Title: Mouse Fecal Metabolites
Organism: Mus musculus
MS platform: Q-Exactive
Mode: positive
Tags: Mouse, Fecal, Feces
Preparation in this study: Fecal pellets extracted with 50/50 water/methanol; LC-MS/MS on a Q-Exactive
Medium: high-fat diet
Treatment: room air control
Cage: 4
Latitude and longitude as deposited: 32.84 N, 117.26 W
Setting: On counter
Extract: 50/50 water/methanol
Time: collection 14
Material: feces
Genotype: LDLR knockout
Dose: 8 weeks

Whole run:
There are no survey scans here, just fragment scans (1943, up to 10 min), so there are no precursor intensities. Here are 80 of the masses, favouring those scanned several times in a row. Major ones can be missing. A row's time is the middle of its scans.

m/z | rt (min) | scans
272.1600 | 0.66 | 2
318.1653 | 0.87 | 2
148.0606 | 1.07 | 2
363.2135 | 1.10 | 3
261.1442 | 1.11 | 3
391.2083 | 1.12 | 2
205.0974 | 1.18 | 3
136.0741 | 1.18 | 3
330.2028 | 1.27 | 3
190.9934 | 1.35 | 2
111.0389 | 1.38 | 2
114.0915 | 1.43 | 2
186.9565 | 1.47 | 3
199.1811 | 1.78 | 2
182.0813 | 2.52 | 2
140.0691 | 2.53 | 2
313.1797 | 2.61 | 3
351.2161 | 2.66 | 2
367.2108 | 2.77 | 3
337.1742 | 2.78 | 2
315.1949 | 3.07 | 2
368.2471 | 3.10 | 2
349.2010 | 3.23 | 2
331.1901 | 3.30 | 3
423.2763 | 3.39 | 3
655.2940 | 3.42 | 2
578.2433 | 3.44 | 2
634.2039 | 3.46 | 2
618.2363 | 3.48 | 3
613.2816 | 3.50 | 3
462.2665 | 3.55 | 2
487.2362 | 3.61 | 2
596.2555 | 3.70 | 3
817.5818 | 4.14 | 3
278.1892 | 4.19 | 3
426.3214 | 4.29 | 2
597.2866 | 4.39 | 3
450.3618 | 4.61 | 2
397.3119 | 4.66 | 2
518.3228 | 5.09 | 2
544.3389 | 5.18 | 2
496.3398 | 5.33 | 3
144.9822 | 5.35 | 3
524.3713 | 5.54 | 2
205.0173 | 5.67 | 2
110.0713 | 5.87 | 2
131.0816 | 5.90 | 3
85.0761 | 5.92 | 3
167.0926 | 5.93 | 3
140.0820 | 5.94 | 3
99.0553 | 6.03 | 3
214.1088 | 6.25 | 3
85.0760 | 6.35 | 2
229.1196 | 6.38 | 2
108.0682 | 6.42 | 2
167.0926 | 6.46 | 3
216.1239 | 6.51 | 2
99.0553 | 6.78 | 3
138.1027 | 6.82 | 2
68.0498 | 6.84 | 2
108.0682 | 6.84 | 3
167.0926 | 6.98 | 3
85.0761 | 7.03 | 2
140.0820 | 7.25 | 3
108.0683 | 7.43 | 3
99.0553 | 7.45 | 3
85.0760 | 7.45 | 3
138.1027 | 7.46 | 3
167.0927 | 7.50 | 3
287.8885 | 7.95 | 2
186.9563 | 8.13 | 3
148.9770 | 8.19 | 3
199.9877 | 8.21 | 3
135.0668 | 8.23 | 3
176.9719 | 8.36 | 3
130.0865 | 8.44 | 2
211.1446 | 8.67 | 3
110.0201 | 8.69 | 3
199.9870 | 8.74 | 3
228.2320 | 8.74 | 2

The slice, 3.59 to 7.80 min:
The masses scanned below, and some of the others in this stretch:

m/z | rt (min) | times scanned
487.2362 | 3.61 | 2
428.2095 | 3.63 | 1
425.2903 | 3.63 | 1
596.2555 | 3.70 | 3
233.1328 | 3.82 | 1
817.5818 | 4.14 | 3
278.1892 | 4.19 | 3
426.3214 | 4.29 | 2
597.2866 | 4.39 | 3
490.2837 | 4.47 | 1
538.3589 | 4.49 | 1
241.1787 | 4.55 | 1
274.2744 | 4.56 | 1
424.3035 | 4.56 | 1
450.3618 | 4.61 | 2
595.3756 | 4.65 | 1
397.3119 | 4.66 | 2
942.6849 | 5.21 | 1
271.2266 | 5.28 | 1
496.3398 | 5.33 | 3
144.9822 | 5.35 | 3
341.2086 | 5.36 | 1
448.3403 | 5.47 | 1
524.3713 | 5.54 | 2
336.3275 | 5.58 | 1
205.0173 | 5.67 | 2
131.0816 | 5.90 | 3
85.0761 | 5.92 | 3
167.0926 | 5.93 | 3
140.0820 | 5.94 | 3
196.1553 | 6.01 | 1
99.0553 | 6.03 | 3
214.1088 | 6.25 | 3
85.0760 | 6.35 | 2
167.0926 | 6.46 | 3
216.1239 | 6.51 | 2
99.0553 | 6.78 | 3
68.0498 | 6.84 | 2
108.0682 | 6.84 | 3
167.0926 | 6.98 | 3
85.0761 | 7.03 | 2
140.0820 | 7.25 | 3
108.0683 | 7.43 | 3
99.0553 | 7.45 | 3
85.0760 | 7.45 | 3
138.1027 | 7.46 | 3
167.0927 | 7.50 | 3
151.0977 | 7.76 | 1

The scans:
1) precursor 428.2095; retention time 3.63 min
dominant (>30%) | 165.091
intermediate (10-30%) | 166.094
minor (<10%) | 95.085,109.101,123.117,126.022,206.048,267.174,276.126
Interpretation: The ion is C21H34NO6S+. Confidence 0.95.
Assigned peaks:
276.126 C12H22NO4S+ (C9H12O2 lost)
165.091 C10H13O2+
123.117 C9H15+

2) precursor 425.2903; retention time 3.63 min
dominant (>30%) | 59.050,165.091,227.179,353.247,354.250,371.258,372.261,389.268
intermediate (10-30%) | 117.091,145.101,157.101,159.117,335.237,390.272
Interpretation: Likely formula C24H40O6 ([M+H]+, ion C24H41O6+). Confidence 0.92.
Structure candidates for C24H40O6 [M+H]+, most likely first:
CC(CCC(=O)O)C1CCC2C3C(O)C(O)C4CC(O)CCC4(C)C3CC(O)C12C (17%)
CC(CCC(=O)O)C1(O)CCC2C3C(O)CC4CC(O)CCC4(C)C3CC(O)C21C (12%)
CC(CCC(=O)O)C1C(O)CC2C3C(O)CC4CC(O)CCC4(C)C3CC(O)C21C (8%)
1beta-Hydroxycholic acid, CC(CCC(=O)O)C1CCC2C3C(O)CC4CC(O)CC(O)C4(C)C3CC(O)C12C (8%)
something else (55%)
Assigned peaks:
389.268 C24H37O4+ (2 H2O lost)
371.258 C24H35O3+ (3 H2O lost)
353.247 C24H33O2+
335.237 C24H31O+
227.179 C17H23+
165.091 C10H13O2+
159.117 C12H15+
157.101 C12H13+
145.101 C11H13+
117.091 C6H13O2+
59.050 C3H7O+

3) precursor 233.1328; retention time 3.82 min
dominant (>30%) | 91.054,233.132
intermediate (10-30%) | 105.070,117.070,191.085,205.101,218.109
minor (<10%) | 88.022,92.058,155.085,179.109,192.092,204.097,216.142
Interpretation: The ion is C18H17+. Confidence 1.00.
Structure candidates, most likely first:
C=CC=C1c2ccccc2CCc2ccccc21 as [M+H]+ (11%)
OCCC=C1c2ccccc2CCc2ccccc21 as [M+H-H2O]+ (3%)
something else (86%)
Assigned peaks:
233.132 C18H17+ (precursor)
218.109 C17H14+•
205.101 C16H13+ (C2H4 lost)
191.085 C15H11+ (C3H6 lost)
155.085 C12H11+ (C6H6 lost)
117.070 C9H9+ (C9H8 lost)
105.070 C8H9+ (C10H8 lost)
91.054 C7H7+ (C11H10 lost)

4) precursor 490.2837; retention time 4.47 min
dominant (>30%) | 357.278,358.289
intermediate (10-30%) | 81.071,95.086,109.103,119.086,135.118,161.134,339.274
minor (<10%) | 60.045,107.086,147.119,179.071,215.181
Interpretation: Likely formula C24H40O7S ([M+NH4]+, ion C24H44NO7S+).

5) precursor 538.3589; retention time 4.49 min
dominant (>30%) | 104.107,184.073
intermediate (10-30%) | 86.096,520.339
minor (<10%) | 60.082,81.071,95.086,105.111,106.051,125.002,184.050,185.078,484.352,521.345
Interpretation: Low-mass fragments fit 104.107 C5H14NO+, 86.096 C5H12N+. Commonly read as 104.107 (choline), though other structures fit.

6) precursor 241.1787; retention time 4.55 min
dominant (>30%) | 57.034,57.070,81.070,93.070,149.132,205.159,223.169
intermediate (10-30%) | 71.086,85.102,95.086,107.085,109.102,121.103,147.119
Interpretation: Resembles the [M+H-H2O]+ spectrum of FA 18:1;O2 (m/z 297.2424); the precursor differs by -C4H8. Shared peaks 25, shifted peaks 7. That gives C14H25O3+. The formula is firmer than the structure.
Assigned peaks:
223.169 C14H23O2+ (H2O lost)
205.159 C14H21O+ (2 H2O lost)
149.132 C11H17+ (C3H8O3 lost)
109.102 C8H13+ (C6H12O3 lost)
107.085 C8H11+ (C6H14O3 lost)
95.086 C7H11+ (C7H14O3 lost)
93.070 C7H9+ (C7H16O3 lost)
85.102 C6H13+ (C8H12O3 lost)
81.070 C6H9+ (C8H16O3 lost)
71.086 C5H11+ (C9H14O3 lost)
57.070 C4H9+ (C10H16O3 lost)
57.034 C3H5O+ (C11H20O2 lost)

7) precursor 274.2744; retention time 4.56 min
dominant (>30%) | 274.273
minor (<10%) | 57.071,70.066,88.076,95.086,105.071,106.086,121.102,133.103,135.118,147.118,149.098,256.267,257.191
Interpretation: The ion is C16H36NO2+. Confidence 1.00.
Assigned peaks:
274.273 C16H36NO2+ (precursor)
135.118 C10H15+
121.102 C9H13+
95.086 C7H11+
57.071 C4H9+

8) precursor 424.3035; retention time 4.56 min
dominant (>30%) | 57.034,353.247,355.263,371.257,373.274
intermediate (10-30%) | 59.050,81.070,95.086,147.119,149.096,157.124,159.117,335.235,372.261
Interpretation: The ion is C24H42NO5+. Confidence 1.00.
Assigned peaks:
371.257 C24H35O3+ (2 H2O + NH3 lost)
353.247 C24H33O2+
335.235 C24H31O+
159.117 C12H15+
149.096 C10H13O+
95.086 C7H11+
81.070 C6H9+
59.050 C3H7O+
57.034 C3H5O+

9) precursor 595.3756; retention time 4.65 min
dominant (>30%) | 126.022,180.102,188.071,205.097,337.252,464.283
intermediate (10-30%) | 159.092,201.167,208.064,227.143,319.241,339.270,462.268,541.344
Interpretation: Tentatively Trp-CA, CC(CCC(=O)NC(Cc1c[nH]c2ccccc12)C(=O)O)C1CCC2C3C(O)CC4CC(O)CCC4(C)C3CC(O)C12C or a related isomer (C35H50N2O6, [M+H]+). This scan alone may not settle the call. Confidence 0.66.
Structure candidates for C35H50N2O6 [M+H]+, most likely first:
Trp-CA, CC(CCC(=O)NC(Cc1c[nH]c2ccccc12)C(=O)O)C1CCC2C3C(O)CC4CC(O)CCC4(C)C3CC(O)C12C (17%)
something else (83%)
Assigned peaks:
541.344 C35H45N2O3+ (3 H2O lost)
464.283 C32H36N2O+•
462.268 C32H34N2O+•
339.270 C24H35O+
337.252 C24H33O+
319.241 C24H31+
227.143 C16H19O+
208.064 C13H8N2O+•
205.097 C11H13N2O2+
188.071 C11H10NO2+
180.102 C10H14NO2+
159.092 C10H11N2+

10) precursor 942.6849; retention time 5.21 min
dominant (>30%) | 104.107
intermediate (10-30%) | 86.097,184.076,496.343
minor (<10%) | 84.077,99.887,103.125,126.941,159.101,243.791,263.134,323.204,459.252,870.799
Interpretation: Low-mass fragments fit 104.107 C5H14NO+, 86.097 C5H12N+. Commonly read as 104.107 (choline), though other structures fit.

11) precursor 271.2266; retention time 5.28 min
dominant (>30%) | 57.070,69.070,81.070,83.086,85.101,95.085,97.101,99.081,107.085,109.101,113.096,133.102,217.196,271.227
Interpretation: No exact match. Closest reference: FA 18:1;O2 ([M+H-H2O]+ 297.2424), shifted by -26.0157 (-C2H2). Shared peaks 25, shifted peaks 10. Ion formula C16H31O3+. The link is tentative.
Assigned peaks:
271.227 C16H31O3+ (precursor)
133.102 C10H13+
113.096 C7H13O+ (C9H18O2 lost)
109.101 C8H13+ (C8H18O3 lost)
107.085 C8H11+
99.081 C6H11O+ (C10H20O2 lost)
97.101 C7H13+ (C9H18O3 lost)
95.085 C7H11+ (C9H20O3 lost)
85.101 C6H13+ (C10H18O3 lost)
83.086 C6H11+ (C10H20O3 lost)
81.070 C6H9+ (C10H22O3 lost)
69.070 C5H9+
57.070 C4H9+

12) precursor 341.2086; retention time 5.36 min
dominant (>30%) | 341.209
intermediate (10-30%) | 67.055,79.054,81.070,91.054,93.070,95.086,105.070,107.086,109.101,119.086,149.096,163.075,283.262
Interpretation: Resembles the [M+Na]+ spectrum of 3Beta-Hydroxy-23,24-Bisnorchol-5-Enic Acid (CC(C(=O)O)C1CCC2C3CC=C4CC(O)CCC4(C)C3CCC12C, m/z 369.2400); the precursor differs by -C2H4. (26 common, 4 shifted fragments) Ion C20H30NaO3+, neutral C20H30O3. The scaffold is a hypothesis.
Assigned peaks:
341.209 C20H30NaO3+ (precursor)
119.086 C9H11+
109.101 C8H13+
107.086 C8H11+
105.070 C8H9+
95.086 C7H11+
93.070 C7H9+
91.054 C7H7+
81.070 C6H9+
79.054 C6H7+
67.055 C5H7+

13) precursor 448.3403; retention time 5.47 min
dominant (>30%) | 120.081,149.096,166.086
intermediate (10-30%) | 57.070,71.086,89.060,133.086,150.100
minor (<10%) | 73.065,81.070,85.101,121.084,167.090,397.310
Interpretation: The ion is C27H46NO4+. Confidence 0.94. Likely class: Carboxylic acids and derivatives.
Assigned peaks:
166.086 C9H12NO2+
149.096 C10H13O+
120.081 C8H10N+
85.101 C6H13+
81.070 C6H9+
73.065 C4H9O+
71.086 C5H11+
57.070 C4H9+

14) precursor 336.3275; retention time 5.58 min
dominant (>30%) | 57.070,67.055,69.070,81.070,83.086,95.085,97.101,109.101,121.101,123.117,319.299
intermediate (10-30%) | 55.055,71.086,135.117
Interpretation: Tentative composition C22H42NO+. Confidence 0.80.
Assigned peaks:
319.299 C22H39O+ (NH3 lost)
135.117 C10H15+
123.117 C9H15+
121.101 C9H13+
109.101 C8H13+
97.101 C7H13+
95.085 C7H11+
83.086 C6H11+
81.070 C6H9+
71.086 C5H11+
69.070 C5H9+
67.055 C5H7+
57.070 C4H9+
55.055 C4H7+

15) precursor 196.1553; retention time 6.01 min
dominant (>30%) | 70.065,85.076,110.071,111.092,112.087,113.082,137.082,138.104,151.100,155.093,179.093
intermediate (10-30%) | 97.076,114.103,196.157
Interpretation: Tentative composition C9H18N5+. Confidence 0.88.
Assigned peaks:
196.157 C9H18N5+ (precursor)
137.082 C6H9N4+ (C3H9N lost)
114.103 C5H12N3+ (C4H6N2 lost)
113.082 C4H9N4+ (C5H9N lost)
112.087 C5H10N3+ (C4H8N2 lost)
111.092 C6H11N2+ (C3H7N3 lost)
110.071 C5H8N3+ (C4H10N2 lost)
97.076 C5H9N2+ (C4H9N3 lost)
85.076 C4H9N2+ (C5H9N3 lost)
70.065 C4H8N+ (C5H10N4 lost)

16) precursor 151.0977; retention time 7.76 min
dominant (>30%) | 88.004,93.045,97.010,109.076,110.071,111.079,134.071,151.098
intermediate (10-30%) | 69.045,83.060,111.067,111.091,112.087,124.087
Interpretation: The ion is C7H11N4+. Confidence 0.98.
Assigned peaks:
151.098 C7H11N4+ (precursor)
134.071 C7H8N3+ (NH3 lost)
124.087 C6H10N3+ (HCN lost)
112.087 C5H10N3+ (C2HN lost)
111.091 C6H11N2+ (CN2 lost)
111.067 C4H7N4+ (C3H4 lost)
110.071 C5H8N3+ (C2H3N lost)
109.076 C6H9N2+ (CH2N2 lost)
93.045 C5H5N2+ (C2H6N2 lost)
83.060 C4H7N2+ (C3H4N2 lost)
69.045 C3H5N2+ (C4H6N2 lost)

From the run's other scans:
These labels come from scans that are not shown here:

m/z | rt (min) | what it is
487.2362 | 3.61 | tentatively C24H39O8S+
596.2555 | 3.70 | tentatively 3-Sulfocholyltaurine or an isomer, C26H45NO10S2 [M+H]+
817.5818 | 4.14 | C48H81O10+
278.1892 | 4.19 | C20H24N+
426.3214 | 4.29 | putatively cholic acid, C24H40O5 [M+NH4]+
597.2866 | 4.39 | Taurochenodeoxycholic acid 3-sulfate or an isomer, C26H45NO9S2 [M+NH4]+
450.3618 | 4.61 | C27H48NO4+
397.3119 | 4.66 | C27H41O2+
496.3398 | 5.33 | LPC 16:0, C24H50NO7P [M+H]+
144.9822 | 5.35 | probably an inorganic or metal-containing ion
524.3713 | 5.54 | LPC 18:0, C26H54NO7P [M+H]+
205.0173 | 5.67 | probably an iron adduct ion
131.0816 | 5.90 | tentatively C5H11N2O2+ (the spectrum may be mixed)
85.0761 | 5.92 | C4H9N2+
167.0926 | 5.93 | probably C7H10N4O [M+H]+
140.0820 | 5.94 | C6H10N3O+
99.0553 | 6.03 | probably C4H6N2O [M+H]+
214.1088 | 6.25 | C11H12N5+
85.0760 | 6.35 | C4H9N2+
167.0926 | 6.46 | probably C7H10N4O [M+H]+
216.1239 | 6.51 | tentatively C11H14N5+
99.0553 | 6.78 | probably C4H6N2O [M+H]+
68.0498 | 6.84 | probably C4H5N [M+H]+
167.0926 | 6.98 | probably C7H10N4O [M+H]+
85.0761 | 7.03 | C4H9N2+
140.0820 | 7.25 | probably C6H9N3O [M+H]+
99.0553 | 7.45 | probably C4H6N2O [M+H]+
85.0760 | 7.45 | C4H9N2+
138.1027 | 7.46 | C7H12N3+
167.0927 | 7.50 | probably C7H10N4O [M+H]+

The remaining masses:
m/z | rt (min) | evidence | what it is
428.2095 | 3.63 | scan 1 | C21H34NO6S+
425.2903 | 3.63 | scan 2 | probably C24H40O6 [M+H]+
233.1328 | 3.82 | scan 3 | C18H17+
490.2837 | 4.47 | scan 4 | probably C24H40O7S [M+NH4]+
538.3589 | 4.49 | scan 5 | unknown
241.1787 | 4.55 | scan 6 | C14H25O3+
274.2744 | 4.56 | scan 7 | C16H36NO2+
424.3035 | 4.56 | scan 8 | C24H42NO5+
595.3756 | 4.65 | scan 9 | tentatively Trp-CA or an isomer, C35H50N2O6 [M+H]+
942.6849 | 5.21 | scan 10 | unknown
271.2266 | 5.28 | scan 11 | C16H31O3+
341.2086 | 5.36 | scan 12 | probably C20H30O3 [M+Na]+
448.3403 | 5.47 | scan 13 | C27H46NO4+
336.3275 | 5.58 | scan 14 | tentatively C22H42NO+
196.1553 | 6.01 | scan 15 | tentatively C9H18N5+
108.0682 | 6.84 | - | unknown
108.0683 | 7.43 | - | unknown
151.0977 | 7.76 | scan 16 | C7H11N4+